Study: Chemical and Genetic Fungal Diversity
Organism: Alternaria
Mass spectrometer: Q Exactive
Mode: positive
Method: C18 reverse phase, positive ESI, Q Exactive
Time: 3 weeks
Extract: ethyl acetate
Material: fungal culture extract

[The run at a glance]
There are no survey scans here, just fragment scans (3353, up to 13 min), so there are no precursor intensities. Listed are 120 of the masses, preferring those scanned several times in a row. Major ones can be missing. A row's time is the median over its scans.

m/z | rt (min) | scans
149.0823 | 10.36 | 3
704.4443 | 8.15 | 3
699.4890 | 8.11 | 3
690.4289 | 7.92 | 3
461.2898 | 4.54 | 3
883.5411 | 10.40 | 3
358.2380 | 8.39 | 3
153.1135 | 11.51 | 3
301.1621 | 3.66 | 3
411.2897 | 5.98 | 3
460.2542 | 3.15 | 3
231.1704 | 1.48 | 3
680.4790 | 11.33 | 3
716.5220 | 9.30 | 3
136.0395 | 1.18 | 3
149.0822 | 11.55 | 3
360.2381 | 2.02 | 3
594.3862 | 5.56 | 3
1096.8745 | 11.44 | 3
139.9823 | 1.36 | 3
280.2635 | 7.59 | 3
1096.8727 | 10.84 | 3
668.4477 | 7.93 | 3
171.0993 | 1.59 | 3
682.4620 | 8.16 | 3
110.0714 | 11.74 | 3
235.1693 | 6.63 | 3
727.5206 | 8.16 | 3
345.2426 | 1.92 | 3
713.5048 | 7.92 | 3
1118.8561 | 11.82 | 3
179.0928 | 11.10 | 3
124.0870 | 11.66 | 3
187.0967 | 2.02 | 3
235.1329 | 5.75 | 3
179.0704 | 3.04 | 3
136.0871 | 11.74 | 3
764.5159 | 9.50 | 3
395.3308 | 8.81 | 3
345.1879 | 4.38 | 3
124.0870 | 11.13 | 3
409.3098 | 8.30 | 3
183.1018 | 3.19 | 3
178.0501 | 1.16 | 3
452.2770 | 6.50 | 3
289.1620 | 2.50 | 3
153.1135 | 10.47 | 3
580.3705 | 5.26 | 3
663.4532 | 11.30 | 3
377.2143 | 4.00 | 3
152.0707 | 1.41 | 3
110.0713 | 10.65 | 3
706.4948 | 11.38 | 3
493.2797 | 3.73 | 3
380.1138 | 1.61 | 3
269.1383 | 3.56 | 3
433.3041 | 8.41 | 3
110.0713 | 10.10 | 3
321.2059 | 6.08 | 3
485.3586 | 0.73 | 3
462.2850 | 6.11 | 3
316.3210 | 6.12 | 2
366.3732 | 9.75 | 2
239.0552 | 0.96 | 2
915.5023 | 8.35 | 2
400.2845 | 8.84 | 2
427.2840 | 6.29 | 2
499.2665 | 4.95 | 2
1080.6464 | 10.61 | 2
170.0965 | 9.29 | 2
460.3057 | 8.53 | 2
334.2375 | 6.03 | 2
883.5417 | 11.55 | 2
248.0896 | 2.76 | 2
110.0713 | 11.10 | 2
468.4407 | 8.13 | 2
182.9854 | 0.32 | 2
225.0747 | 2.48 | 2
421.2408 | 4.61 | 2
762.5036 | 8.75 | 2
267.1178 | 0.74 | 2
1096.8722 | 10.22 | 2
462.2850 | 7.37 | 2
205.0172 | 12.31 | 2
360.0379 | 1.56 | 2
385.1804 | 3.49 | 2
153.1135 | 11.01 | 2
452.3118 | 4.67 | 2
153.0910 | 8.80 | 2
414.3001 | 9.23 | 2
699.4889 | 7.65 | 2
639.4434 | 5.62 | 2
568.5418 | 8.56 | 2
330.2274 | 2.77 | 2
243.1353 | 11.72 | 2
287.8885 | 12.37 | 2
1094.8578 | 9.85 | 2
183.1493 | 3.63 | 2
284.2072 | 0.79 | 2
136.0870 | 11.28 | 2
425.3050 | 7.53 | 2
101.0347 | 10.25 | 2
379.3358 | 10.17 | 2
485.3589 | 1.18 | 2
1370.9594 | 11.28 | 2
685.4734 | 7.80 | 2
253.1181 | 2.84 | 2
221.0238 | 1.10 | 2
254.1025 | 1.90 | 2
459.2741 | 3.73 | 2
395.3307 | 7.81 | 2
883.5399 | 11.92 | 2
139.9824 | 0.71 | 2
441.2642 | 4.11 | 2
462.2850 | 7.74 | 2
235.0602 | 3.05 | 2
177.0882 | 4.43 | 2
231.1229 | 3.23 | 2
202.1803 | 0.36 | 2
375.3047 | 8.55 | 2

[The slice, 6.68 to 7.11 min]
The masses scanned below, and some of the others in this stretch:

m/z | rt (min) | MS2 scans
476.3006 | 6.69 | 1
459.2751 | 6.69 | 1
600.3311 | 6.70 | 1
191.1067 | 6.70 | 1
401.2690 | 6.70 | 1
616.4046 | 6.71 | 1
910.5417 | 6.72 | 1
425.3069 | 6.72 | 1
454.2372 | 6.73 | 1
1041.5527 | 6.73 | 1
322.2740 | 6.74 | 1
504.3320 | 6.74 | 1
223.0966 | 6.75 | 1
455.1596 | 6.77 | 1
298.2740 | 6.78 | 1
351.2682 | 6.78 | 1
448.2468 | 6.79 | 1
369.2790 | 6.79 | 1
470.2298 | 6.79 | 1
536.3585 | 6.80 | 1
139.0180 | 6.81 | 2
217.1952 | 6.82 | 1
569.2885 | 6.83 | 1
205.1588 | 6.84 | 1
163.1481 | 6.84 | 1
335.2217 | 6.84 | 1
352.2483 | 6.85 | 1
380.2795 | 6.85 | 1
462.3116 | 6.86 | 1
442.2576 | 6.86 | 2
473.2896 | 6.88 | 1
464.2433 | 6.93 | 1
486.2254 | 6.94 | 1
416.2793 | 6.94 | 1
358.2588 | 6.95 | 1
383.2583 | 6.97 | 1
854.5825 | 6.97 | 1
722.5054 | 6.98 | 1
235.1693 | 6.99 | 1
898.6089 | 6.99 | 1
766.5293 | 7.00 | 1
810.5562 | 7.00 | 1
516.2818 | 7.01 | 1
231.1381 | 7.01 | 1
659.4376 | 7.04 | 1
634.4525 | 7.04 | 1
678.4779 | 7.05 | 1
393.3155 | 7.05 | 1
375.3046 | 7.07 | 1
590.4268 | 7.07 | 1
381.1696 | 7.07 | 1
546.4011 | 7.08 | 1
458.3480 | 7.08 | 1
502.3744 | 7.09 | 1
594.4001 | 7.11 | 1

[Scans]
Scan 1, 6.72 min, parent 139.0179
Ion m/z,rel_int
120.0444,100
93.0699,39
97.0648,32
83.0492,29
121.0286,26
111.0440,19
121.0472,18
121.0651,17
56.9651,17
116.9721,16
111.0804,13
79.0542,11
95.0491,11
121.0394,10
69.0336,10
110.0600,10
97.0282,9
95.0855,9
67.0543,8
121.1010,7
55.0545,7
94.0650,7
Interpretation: Probably not a sample metabolite as such: calcium adduct ion, CaC4H7N2O+. This scan alone may not settle the call. Estimated probability 0.77.

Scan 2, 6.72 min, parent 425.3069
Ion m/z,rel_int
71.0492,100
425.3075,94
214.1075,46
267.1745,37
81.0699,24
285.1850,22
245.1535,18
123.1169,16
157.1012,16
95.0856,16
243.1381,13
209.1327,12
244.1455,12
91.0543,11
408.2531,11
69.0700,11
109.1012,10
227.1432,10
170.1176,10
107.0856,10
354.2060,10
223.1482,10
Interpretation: Composition C28H41O3+; not identified further. Estimated probability 0.93.
Fragment ions: 69.0700 C5H9+ | 71.0492 C4H7O+ | 81.0699 C6H9+ | 91.0543 C7H7+ | 95.0856 C7H11+ | 107.0856 C8H11+ | 109.1012 C8H13+ | 123.1169 C9H15+ | 157.1012 C12H13+ | 209.1327 C16H17+ | 223.1482 C17H19+ | 227.1432 C16H19O+ | 243.1381 C16H19O2+ | 244.1455 C16H20O2+• | 245.1535 C16H21O2+ | 267.1745 C19H23O+ | 285.1850 C19H25O2+ | 425.3075 C28H41O3+ (precursor)

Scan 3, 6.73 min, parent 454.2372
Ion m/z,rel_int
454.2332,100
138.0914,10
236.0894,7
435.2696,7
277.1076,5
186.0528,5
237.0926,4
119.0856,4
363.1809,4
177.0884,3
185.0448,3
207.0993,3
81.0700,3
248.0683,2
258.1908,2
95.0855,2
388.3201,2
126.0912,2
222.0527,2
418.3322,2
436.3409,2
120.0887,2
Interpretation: By mass alone: 138.0914 C8H12NO+, 126.0912 C7H12NO+, 119.0856 C9H11+, 95.0855 C7H11+, 81.0700 C6H9+.

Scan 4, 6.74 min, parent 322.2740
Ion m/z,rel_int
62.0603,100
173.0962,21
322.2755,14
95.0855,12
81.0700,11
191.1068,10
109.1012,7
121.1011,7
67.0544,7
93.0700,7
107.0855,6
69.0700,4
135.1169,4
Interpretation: Tentatively the lipid NAE 18:3 (C20H35NO2, [M+H]+). Estimated probability 0.96.
Fragment ions: 62.0603 C2H8NO+ | 67.0544 C5H7+ | 69.0700 C5H9+ | 81.0700 C6H9+ | 93.0700 C7H9+ | 95.0855 C7H11+ | 107.0855 C8H11+ | 109.1012 C8H13+ | 121.1011 C9H13+ | 135.1169 C10H15+ | 173.0962 C12H13O+ | 322.2755 C20H36NO2+ (precursor)

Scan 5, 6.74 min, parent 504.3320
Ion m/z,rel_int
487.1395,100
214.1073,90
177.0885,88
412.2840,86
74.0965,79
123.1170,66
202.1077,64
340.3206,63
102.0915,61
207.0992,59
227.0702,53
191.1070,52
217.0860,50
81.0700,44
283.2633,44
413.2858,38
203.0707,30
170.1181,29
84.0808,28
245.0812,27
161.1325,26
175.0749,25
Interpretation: Tentative composition C29H46NO6+. Estimated probability 0.59.
Fragment ions: 74.0965 C4H12N+ | 81.0700 C6H9+ | 84.0808 C5H10N+ | 102.0915 C5H12NO+ | 123.1170 C9H15+ | 161.1325 C12H17+ | 170.1181 C9H16NO2+ | 175.0749 C11H11O2+ | 191.1070 C12H15O2+ | 202.1077 C9H16NO4+ | 203.0707 C12H11O3+ | 214.1073 C10H16NO4+ | 217.0860 C13H13O3+ | 227.0702 C14H11O3+ | 245.0812 C14H13O4+ | 283.2633 C18H35O2+ | 340.3206 C21H42NO2+ | 412.2840 C26H38NO3+ (C3H8O3 lost)

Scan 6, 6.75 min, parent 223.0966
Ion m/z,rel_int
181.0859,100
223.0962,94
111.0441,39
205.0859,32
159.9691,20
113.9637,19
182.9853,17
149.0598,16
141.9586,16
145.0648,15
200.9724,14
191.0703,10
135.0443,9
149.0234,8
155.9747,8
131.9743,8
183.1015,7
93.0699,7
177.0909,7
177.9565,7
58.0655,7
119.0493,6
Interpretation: Ion C12H15O4+, likely [M+H]+ of C12H14O4; structure open. Estimated probability 0.89.
Fragment ions: 93.0699 C7H9+ | 111.0441 C6H7O2+ | 119.0493 C8H7O+ | 135.0443 C8H7O2+ (C4H8O2 lost) | 145.0648 C10H9O+ (C2H6O3 lost) | 149.0234 C8H5O3+ (C4H10O lost) | 149.0598 C9H9O2+ (C3H6O2 lost) | 177.0909 C11H13O2+ (CH2O2 lost) | 181.0859 C10H13O3+ (C2H2O lost) | 191.0703 C11H11O3+ (CH4O lost) | 205.0859 C12H13O3+ (H2O lost) | 223.0962 C12H15O4+ (precursor)

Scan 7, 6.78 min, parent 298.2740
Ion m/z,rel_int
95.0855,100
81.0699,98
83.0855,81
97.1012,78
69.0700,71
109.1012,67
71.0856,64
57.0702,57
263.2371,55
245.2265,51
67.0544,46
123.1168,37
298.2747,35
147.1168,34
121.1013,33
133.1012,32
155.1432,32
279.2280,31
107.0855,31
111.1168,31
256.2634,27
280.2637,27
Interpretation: Composition C18H36NO2+; not identified further. Estimated probability 1.00.
Fragment ions: 57.0702 C4H9+ | 67.0544 C5H7+ | 69.0700 C5H9+ | 71.0856 C5H11+ | 81.0699 C6H9+ | 83.0855 C6H11+ | 95.0855 C7H11+ | 97.1012 C7H13+ | 107.0855 C8H11+ | 109.1012 C8H13+ | 111.1168 C8H15+ | 121.1013 C9H13+ | 123.1168 C9H15+ | 133.1012 C10H13+ | 147.1168 C11H15+ | 155.1432 C10H19O+ | 245.2265 C18H29+ (2 H2O + NH3 lost) | 256.2634 C16H34NO+ (C2H2O lost) | 263.2371 C18H31O+ (H2O + NH3 lost) | 280.2637 C18H34NO+ (H2O lost) | 298.2747 C18H36NO2+ (precursor)

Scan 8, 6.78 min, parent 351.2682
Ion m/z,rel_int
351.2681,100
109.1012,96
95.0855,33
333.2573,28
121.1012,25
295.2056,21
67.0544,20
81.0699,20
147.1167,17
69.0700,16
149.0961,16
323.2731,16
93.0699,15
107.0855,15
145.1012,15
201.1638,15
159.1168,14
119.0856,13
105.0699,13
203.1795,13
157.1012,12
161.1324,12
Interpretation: Composition C25H35O+; not identified further. Estimated probability 1.00.
Fragment ions: 67.0544 C5H7+ | 69.0700 C5H9+ | 81.0699 C6H9+ | 93.0699 C7H9+ | 95.0855 C7H11+ | 105.0699 C8H9+ | 107.0855 C8H11+ | 109.1012 C8H13+ | 119.0856 C9H11+ | 121.1012 C9H13+ | 145.1012 C11H13+ | 147.1167 C11H15+ | 149.0961 C10H13O+ | 157.1012 C12H13+ | 159.1168 C12H15+ | 161.1324 C12H17+ | 201.1638 C15H21+ | 203.1795 C15H23+ | 295.2056 C21H27O+ (C4H8 lost) | 323.2731 C24H35+ (CO lost) | 333.2573 C25H33+ (H2O lost) | 351.2681 C25H35O+ (precursor)

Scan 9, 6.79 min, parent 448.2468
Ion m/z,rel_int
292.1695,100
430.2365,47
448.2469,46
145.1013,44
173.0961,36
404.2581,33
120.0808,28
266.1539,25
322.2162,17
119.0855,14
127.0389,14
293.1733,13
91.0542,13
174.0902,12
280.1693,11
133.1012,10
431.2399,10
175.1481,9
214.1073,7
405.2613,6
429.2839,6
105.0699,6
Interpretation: Composition C28H34NO4+; not identified further. Estimated probability 1.00.
Fragment ions: 91.0542 C7H7+ | 105.0699 C8H9+ | 119.0855 C9H11+ | 120.0808 C8H10N+ | 127.0389 C6H7O3+ | 133.1012 C10H13+ | 145.1013 C11H13+ | 173.0961 C12H13O+ | 175.1481 C13H19+ | 214.1073 C10H16NO4+ | 266.1539 C18H20NO+ | 280.1693 C19H22NO+ | 292.1695 C20H22NO+ | 322.2162 C22H28NO+ | 404.2581 C27H34NO2+ (CO2 lost) | 430.2365 C28H32NO3+ (H2O lost) | 448.2469 C28H34NO4+ (precursor)

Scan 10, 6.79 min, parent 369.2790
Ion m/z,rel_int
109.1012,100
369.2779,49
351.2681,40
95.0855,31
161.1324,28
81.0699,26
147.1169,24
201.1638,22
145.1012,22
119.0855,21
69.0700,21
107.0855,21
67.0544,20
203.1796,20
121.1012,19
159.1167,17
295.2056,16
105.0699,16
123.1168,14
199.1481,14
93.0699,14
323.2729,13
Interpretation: Composition C25H37O2+; not identified further. Estimated probability 1.00.
Fragment ions: 67.0544 C5H7+ | 69.0700 C5H9+ | 81.0699 C6H9+ | 93.0699 C7H9+ | 95.0855 C7H11+ | 105.0699 C8H9+ | 107.0855 C8H11+ | 109.1012 C8H13+ | 119.0855 C9H11+ | 121.1012 C9H13+ | 123.1168 C9H15+ | 145.1012 C11H13+ | 147.1169 C11H15+ | 159.1167 C12H15+ | 161.1324 C12H17+ | 199.1481 C15H19+ | 201.1638 C15H21+ | 203.1796 C15H23+ | 295.2056 C21H27O+ (C4H10O lost) | 323.2729 C24H35+ (CH2O2 lost) | 351.2681 C25H35O+ (H2O lost) | 369.2779 C25H37O2+ (precursor)

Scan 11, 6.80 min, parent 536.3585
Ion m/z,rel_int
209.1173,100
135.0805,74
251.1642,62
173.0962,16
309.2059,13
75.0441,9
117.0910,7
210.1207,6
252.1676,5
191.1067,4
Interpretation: Ion C30H50NO7+, likely [M+NH4]+ of C30H46O7; structure open. Estimated probability 0.97. Class: Benzene and substituted derivatives.
Fragment ions: 75.0441 C3H7O2+ | 117.0910 C6H13O2+ | 135.0805 C9H11O+ | 173.0962 C12H13O+ | 191.1067 C12H15O2+ | 209.1173 C12H17O3+ | 251.1642 C15H23O3+ | 309.2059 C18H29O4+

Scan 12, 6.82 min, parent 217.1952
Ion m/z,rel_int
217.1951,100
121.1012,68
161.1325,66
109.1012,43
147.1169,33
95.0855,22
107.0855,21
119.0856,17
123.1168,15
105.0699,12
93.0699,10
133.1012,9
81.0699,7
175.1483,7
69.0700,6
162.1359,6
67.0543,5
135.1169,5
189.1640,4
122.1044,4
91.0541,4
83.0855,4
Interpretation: Composition C16H25+; not identified further. Estimated probability 1.00.
Fragment ions: 67.0543 C5H7+ | 69.0700 C5H9+ | 81.0699 C6H9+ | 83.0855 C6H11+ | 91.0541 C7H7+ | 93.0699 C7H9+ | 95.0855 C7H11+ | 105.0699 C8H9+ | 107.0855 C8H11+ | 109.1012 C8H13+ | 119.0856 C9H11+ (C7H14 lost) | 121.1012 C9H13+ (C7H12 lost) | 123.1168 C9H15+ (C7H10 lost) | 133.1012 C10H13+ (C6H12 lost) | 135.1169 C10H15+ (C6H10 lost) | 147.1169 C11H15+ (C5H10 lost) | 161.1325 C12H17+ (C4H8 lost) | 175.1483 C13H19+ (C3H6 lost) | 189.1640 C14H21+ (C2H4 lost) | 217.1951 C16H25+ (precursor)

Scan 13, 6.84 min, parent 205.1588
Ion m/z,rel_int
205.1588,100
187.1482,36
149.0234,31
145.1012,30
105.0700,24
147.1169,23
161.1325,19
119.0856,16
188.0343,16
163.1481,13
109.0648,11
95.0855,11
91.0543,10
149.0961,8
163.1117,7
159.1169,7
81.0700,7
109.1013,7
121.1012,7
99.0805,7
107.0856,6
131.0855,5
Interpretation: Composition C14H21O+; not identified further. Estimated probability 1.00.
Fragment ions: 81.0700 C6H9+ | 91.0543 C7H7+ | 95.0855 C7H11+ | 99.0805 C6H11O+ | 105.0700 C8H9+ | 107.0856 C8H11+ (C6H10O lost) | 109.0648 C7H9O+ (C7H12 lost) | 109.1013 C8H13+ (C6H8O lost) | 119.0856 C9H11+ (C5H10O lost) | 121.1012 C9H13+ (C5H8O lost) | 131.0855 C10H11+ (C4H10O lost) | 145.1012 C11H13+ (C3H8O lost) | 147.1169 C11H15+ (C3H6O lost) | 149.0961 C10H13O+ (C4H8 lost) | 159.1169 C12H15+ (C2H6O lost) | 161.1325 C12H17+ (C2H4O lost) | 163.1117 C11H15O+ (C3H6 lost) | 163.1481 C12H19+ (C2H2O lost) | 187.1482 C14H19+ (H2O lost) | 205.1588 C14H21O+ (precursor)

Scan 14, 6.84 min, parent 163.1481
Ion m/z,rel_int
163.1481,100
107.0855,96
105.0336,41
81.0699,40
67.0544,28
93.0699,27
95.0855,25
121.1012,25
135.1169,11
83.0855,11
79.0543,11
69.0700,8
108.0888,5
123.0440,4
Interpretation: Composition C12H19+; not identified further. Estimated probability 0.99.
Fragment ions: 67.0544 C5H7+ (C7H12 lost) | 69.0700 C5H9+ (C7H10 lost) | 79.0543 C6H7+ (C6H12 lost) | 81.0699 C6H9+ (C6H10 lost) | 83.0855 C6H11+ (C6H8 lost) | 93.0699 C7H9+ (C5H10 lost) | 95.0855 C7H11+ (C5H8 lost) | 107.0855 C8H11+ (C4H8 lost) | 121.1012 C9H13+ (C3H6 lost) | 135.1169 C10H15+ (C2H4 lost) | 163.1481 C12H19+ (precursor)

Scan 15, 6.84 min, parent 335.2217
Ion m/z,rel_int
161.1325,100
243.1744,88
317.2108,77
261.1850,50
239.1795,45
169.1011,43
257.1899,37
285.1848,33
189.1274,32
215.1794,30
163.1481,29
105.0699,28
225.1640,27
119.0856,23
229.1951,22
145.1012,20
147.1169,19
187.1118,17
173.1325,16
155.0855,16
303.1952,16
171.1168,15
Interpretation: Composition C20H31O4+; not identified further. Estimated probability 1.00.
Fragment ions: 105.0699 C8H9+ | 119.0856 C9H11+ | 145.1012 C11H13+ | 147.1169 C11H15+ | 155.0855 C12H11+ | 161.1325 C12H17+ | 163.1481 C12H19+ | 169.1011 C13H13+ | 171.1168 C13H15+ | 173.1325 C13H17+ | 187.1118 C13H15O+ | 189.1274 C13H17O+ | 215.1794 C16H23+ | 225.1640 C17H21+ | 229.1951 C17H25+ | 239.1795 C18H23+ | 243.1744 C17H23O+ (C3H8O3 lost) | 257.1899 C18H25O+ (C2H6O3 lost) | 261.1850 C17H25O2+ (C3H6O2 lost) | 285.1848 C19H25O2+ | 303.1952 C19H27O3+ (CH4O lost) | 317.2108 C20H29O3+ (H2O lost)

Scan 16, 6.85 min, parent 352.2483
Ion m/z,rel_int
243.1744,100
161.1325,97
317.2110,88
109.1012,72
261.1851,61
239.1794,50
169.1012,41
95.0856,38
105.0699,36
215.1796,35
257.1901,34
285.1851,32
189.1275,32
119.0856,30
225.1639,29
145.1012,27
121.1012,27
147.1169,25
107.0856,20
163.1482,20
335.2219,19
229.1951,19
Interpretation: Ion C20H34NO4+, likely [M+NH4]+ of C20H30O4; structure open. Estimated probability 0.97.
Fragment ions: 95.0856 C7H11+ | 105.0699 C8H9+ | 107.0856 C8H11+ | 109.1012 C8H13+ | 119.0856 C9H11+ | 121.1012 C9H13+ | 145.1012 C11H13+ | 147.1169 C11H15+ | 161.1325 C12H17+ | 163.1482 C12H19+ | 169.1012 C13H13+ | 189.1275 C13H17O+ | 215.1796 C16H23+ | 225.1639 C17H21+ | 229.1951 C17H25+ | 239.1794 C18H23+ | 243.1744 C17H23O+ | 257.1901 C18H25O+ | 261.1851 C17H25O2+ (C3H9NO2 lost) | 285.1851 C19H25O2+ | 317.2110 C20H29O3+ (H2O + NH3 lost) | 335.2219 C20H31O4+ (NH3 lost)

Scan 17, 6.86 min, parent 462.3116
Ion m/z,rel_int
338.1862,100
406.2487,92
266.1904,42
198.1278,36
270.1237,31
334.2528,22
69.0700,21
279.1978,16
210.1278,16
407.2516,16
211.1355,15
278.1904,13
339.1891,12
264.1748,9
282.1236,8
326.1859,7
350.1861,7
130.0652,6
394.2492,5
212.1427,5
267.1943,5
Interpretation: C29H39N3O2, seen as [M+H]+. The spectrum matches echinulin, C=CC(C)(C)c1[nH]c2c(CC=C(C)C)cc(CC=C(C)C)cc2c1CC1NC(=O)C(C)NC1=O (MSI level 2).
Fragment ions: 130.0652 C9H8N+ indolylmethyl (quinolinium) | 198.1278 C14H16N+ | 210.1278 C15H16N+ | 211.1355 C15H17N+• | 212.1427 C15H18N+ | 264.1748 C19H22N+ | 266.1904 C19H24N+ | 270.1237 C15H16N3O2+ | 278.1904 C20H24N+ | 279.1978 C20H25N+• | 282.1236 C16H16N3O2+ | 326.1859 C19H24N3O2+ | 334.2528 C24H32N+ | 338.1862 C20H24N3O2+ | 350.1861 C21H24N3O2+ | 394.2492 C24H32N3O2+ (C5H8 lost) | 406.2487 C25H32N3O2+ (C4H8 lost)

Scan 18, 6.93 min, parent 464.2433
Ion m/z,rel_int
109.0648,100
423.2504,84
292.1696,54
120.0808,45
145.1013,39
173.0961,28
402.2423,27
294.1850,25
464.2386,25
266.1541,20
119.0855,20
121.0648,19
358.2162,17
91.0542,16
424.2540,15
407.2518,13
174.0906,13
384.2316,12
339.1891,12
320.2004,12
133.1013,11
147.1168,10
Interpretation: Composition C28H34NO5+; not identified further. Estimated probability 0.99. Class: Isoindoles and derivatives.
Fragment ions: 91.0542 C7H7+ | 109.0648 C7H9O+ | 119.0855 C9H11+ | 120.0808 C8H10N+ | 121.0648 C8H9O+ | 133.1013 C10H13+ | 145.1013 C11H13+ | 147.1168 C11H15+ | 173.0961 C12H13O+ | 174.0906 C11H12NO+ | 266.1541 C18H20NO+ | 292.1696 C20H22NO+ | 294.1850 C20H24NO+ | 320.2004 C22H26NO+ | 358.2162 C25H28NO+ | 384.2316 C27H30NO+ (CH4O4 lost) | 402.2423 C27H32NO2+ (CH2O3 lost) | 464.2386 C28H34NO5+ (precursor)
Structure candidates for C28H33NO5 [M+H]+, most likely first: Arundisin F, CC1=CCOC(=O)OC23C(=O)NC(Cc4ccccc4)C2C(C)C(C)=CC3C=CCC(C)C1=O: 25% | CC1=CCC(=O)OC23C(=O)NC(Cc4ccccc4)C2C(C)C2(C)OC2C3C=CCC(C)C1=O: 5% | something else: 70%

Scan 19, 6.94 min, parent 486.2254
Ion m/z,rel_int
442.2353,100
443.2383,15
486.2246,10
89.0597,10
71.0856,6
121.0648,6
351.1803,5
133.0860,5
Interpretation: Composition C28H33NNaO5+; not identified further. This ion alone may not settle the call. Estimated probability 0.97.
Fragment ions: 71.0856 C5H11+ | 121.0648 C8H9O+ | 442.2353 C27H33NNaO3+ (CO2 lost) | 486.2246 C28H33NNaO5+ (precursor)

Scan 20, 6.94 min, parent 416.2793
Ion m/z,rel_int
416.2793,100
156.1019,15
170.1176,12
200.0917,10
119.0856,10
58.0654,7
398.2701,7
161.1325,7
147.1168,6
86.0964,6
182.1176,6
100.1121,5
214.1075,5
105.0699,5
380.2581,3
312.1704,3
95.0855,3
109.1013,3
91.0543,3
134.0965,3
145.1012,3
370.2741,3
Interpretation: Ion C25H38NO4+, likely [M+H]+ of C25H37NO4; structure open. Estimated probability 0.96.
Fragment ions: 58.0654 C3H8N+ | 86.0964 C5H12N+ | 91.0543 C7H7+ | 95.0855 C7H11+ | 100.1121 C6H14N+ | 105.0699 C8H9+ | 109.1013 C8H13+ | 119.0856 C9H11+ | 134.0965 C9H12N+ | 145.1012 C11H13+ | 147.1168 C11H15+ | 156.1019 C8H14NO2+ | 161.1325 C12H17+ | 170.1176 C9H16NO2+ | 182.1176 C10H16NO2+ | 200.0917 C9H14NO4+ | 214.1075 C10H16NO4+ | 370.2741 C24H36NO2+ (CH2O2 lost) | 380.2581 C25H34NO2+ (2 H2O lost) | 398.2701 C25H36NO3+ (H2O lost) | 416.2793 C25H38NO4+ (precursor)
Structure candidates for C25H37NO4 [M+H]+, most likely first: CC1CC(C)C2C(C=CC(C3(C)OC3C)C2C(=O)C2=C(O)C(C(C)C)N(C)C2=O)C1: 38% | CCC(C)C1C(=O)C(=C(O)C2C(C3OC3C)C(C)=CC3CCCC(C)C32)C(=O)N1C: 5% | something else: 57%

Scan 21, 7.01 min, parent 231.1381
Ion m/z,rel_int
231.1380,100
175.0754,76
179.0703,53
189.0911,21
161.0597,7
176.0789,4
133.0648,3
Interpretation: Composition C15H19O2+; not identified further. Estimated probability 1.00.
Fragment ions: 133.0648 C9H9O+ (C6H10O lost) | 161.0597 C10H9O2+ (C5H10 lost) | 175.0754 C11H11O2+ (C4H8 lost) | 189.0911 C12H13O2+ (C3H6 lost) | 231.1380 C15H19O2+ (precursor)

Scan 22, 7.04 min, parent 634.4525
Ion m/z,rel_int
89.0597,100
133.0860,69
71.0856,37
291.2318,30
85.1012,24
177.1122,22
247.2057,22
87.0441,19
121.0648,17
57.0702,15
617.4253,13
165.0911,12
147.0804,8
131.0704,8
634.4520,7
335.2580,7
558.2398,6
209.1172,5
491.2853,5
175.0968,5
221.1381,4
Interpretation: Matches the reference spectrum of Nonoxynol-9. Formula C33H60O10, ion [M+NH4]+, structure CCCCCCCCCc1ccc(OCCOCCOCCOCCOCCOCCOCCOCCOCCO)cc1. Belongs to Benzenoids / Phenol ethers.
Fragment ions: 57.0702 C4H9+ | 71.0856 C5H11+ | 85.1012 C6H13+ | 87.0441 C4H7O2+ | 89.0597 C4H9O2+ | 121.0648 C8H9O+ | 131.0704 C6H11O3+ | 133.0860 C6H13O3+ | 147.0804 C10H11O+ | 165.0911 C10H13O2+ | 175.0968 C8H15O4+ | 177.1122 C8H17O4+ | 209.1172 C12H17O3+ | 221.1381 C10H21O5+ | 247.2057 C17H27O+ | 291.2318 C19H31O2+ | 335.2580 C21H35O3+ | 491.2853 C24H43O10+ | 617.4253 C33H61O10+ (NH3 lost) | 634.4520 C33H64NO10+ (precursor)

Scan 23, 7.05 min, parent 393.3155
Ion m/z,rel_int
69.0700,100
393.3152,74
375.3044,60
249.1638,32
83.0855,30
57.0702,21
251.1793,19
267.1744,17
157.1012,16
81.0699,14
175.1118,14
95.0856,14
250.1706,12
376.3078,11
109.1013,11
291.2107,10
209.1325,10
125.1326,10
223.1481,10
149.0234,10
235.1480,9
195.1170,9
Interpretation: Composition C28H41O+; not identified further. Estimated probability 0.97.
Fragment ions: 57.0702 C4H9+ | 69.0700 C5H9+ | 81.0699 C6H9+ | 83.0855 C6H11+ | 95.0856 C7H11+ | 109.1013 C8H13+ | 125.1326 C9H17+ | 157.1012 C12H13+ | 175.1118 C12H15O+ | 195.1170 C15H15+ | 209.1325 C16H17+ | 223.1481 C17H19+ | 235.1480 C18H19+ | 249.1638 C19H21+ | 251.1793 C19H23+ | 267.1744 C19H23O+ | 291.2107 C22H27+ | 375.3044 C28H39+ (H2O lost) | 393.3152 C28H41O+ (precursor)

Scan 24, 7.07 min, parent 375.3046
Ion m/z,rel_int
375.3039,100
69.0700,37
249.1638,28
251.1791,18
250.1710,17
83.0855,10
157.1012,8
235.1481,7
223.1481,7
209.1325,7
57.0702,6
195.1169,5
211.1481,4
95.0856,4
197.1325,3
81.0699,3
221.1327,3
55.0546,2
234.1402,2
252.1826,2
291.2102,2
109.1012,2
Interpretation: Composition C28H39+; not identified further. Estimated probability 1.00.
Fragment ions: 55.0546 C4H7+ | 57.0702 C4H9+ | 69.0700 C5H9+ | 81.0699 C6H9+ | 83.0855 C6H11+ | 95.0856 C7H11+ | 109.1012 C8H13+ | 157.1012 C12H13+ | 195.1169 C15H15+ | 197.1325 C15H17+ | 209.1325 C16H17+ | 211.1481 C16H19+ | 221.1327 C17H17+ | 223.1481 C17H19+ | 235.1481 C18H19+ | 249.1638 C19H21+ | 250.1710 C19H22+• | 251.1791 C19H23+ | 291.2102 C22H27+ (C6H12 lost) | 375.3039 C28H39+ (precursor)

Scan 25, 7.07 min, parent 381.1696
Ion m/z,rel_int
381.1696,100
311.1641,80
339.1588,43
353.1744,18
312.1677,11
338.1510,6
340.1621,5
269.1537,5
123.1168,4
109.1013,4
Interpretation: Ion C23H25O5+, likely [M+H]+ of C23H24O5; structure open. Estimated probability 0.91.
Fragment ions: 109.1013 C8H13+ | 123.1168 C9H15+ | 269.1537 C18H21O2+ | 311.1641 C20H23O3+ (C3H2O2 lost) | 339.1588 C21H23O4+ (C2H2O lost) | 353.1744 C22H25O4+ (CO lost) | 381.1696 C23H25O5+ (precursor)
Structure candidates for C23H24O5 [M+H]+, most likely first: rotiorin, CCC(C)C=C(C)C=CC1=CC2=CC3=C(C(C)=O)C(=O)OC3(C)C(=O)C2=CO1: 35% | CCC(C)C=C(C)C=CC1=CC2=CC(=O)C3(C)OC(=O)C(C(C)=O)=C3C2=CO1: 20% | something else: 45%

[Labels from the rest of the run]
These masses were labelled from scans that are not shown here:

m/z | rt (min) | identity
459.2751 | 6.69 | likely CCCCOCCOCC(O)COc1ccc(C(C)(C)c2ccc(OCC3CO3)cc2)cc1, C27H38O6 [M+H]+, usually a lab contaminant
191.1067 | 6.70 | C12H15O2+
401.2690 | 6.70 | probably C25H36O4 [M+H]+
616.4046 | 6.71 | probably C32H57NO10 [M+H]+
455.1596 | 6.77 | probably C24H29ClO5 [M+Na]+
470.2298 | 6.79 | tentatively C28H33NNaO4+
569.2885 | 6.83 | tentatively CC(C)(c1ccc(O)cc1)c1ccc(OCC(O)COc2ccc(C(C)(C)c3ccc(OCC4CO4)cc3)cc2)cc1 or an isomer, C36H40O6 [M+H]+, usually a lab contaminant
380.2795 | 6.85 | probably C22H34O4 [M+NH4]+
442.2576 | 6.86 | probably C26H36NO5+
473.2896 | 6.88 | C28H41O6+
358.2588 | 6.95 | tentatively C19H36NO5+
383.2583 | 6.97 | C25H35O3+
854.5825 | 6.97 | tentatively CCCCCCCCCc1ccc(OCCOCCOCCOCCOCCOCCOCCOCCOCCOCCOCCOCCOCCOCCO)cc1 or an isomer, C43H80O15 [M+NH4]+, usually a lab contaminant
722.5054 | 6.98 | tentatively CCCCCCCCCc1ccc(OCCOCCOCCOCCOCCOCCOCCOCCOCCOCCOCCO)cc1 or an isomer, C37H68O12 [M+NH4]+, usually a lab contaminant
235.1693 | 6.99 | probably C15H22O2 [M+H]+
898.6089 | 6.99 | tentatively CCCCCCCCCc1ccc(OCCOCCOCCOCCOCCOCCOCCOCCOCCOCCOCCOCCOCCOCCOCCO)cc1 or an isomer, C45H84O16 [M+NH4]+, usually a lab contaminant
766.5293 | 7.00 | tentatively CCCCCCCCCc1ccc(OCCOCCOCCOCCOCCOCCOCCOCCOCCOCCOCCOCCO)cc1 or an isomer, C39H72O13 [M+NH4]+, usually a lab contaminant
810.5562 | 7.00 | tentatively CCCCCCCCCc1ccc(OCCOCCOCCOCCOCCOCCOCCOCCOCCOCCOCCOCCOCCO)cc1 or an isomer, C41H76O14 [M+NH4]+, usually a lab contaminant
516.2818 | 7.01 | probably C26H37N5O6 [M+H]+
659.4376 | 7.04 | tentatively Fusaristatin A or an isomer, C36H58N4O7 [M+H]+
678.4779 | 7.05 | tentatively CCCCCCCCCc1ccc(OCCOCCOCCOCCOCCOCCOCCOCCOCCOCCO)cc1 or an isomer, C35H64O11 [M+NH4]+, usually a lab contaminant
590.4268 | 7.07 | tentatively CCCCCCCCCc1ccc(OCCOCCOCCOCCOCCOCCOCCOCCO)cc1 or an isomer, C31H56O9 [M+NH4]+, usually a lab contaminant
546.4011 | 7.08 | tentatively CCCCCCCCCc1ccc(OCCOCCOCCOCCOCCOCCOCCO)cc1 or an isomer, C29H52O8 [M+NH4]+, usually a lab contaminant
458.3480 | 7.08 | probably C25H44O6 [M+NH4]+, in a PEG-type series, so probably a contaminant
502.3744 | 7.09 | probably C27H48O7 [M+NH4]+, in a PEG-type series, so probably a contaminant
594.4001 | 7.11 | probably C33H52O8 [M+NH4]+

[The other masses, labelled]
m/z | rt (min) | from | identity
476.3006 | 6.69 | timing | probably [M+NH4]+ of the molecule that gives 459.2751 (C27H38O6), usually a lab contaminant
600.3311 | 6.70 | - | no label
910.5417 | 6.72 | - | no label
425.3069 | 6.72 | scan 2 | C28H41O3+
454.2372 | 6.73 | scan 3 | no label
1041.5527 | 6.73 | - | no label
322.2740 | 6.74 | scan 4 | tentatively NAE 18:3, C20H35NO2 [M+H]+
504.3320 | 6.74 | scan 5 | tentatively C29H46NO6+
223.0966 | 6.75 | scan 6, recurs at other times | probably C12H14O4 [M+H]+ (perhaps background, or a peak's tail)
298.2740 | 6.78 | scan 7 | C18H36NO2+
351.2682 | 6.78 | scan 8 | C25H35O+
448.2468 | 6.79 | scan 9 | C28H34NO4+
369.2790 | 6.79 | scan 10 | C25H37O2+
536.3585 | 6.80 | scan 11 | probably C30H46O7 [M+NH4]+
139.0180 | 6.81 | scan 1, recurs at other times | probably a calcium adduct ion (perhaps background, or a peak's tail)
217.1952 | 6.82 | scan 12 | C16H25+
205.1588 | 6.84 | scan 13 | C14H21O+
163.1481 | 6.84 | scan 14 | C12H19+
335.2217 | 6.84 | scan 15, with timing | probably [M+H]+ of the molecule that gives 352.2483 (C20H30O4)
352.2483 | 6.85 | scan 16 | probably C20H30O4 [M+NH4]+
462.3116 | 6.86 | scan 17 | putatively echinulin, C29H39N3O2 [M+H]+
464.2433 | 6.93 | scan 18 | C28H34NO5+
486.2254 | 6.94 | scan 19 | probably C28H33NNaO5+
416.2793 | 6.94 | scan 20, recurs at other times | probably C25H37NO4 [M+H]+ (perhaps background, or a peak's tail)
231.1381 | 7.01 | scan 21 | C15H19O2+
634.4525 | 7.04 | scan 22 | putatively Nonoxynol-9, C33H60O10 [M+NH4]+, usually a lab contaminant
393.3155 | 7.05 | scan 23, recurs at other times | C28H41O+ (perhaps background, or a peak's tail)
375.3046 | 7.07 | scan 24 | C28H39+
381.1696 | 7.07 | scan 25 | probably C23H24O5 [M+H]+

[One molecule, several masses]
- At 6.69 min, 2 masses probably come from one molecule, likely CCCCOCCOCC(O)COc1ccc(C(C)(C)c2ccc(OCC3CO3)cc2)cc1 (C27H38O6), usually a lab contaminant: 459.2751 [M+H]+ and 476.3006 [M+NH4]+.
- At 6.85 min, 2 masses probably come from one molecule, C20H30O4: 352.2483 [M+NH4]+ and 335.2217 [M+H]+.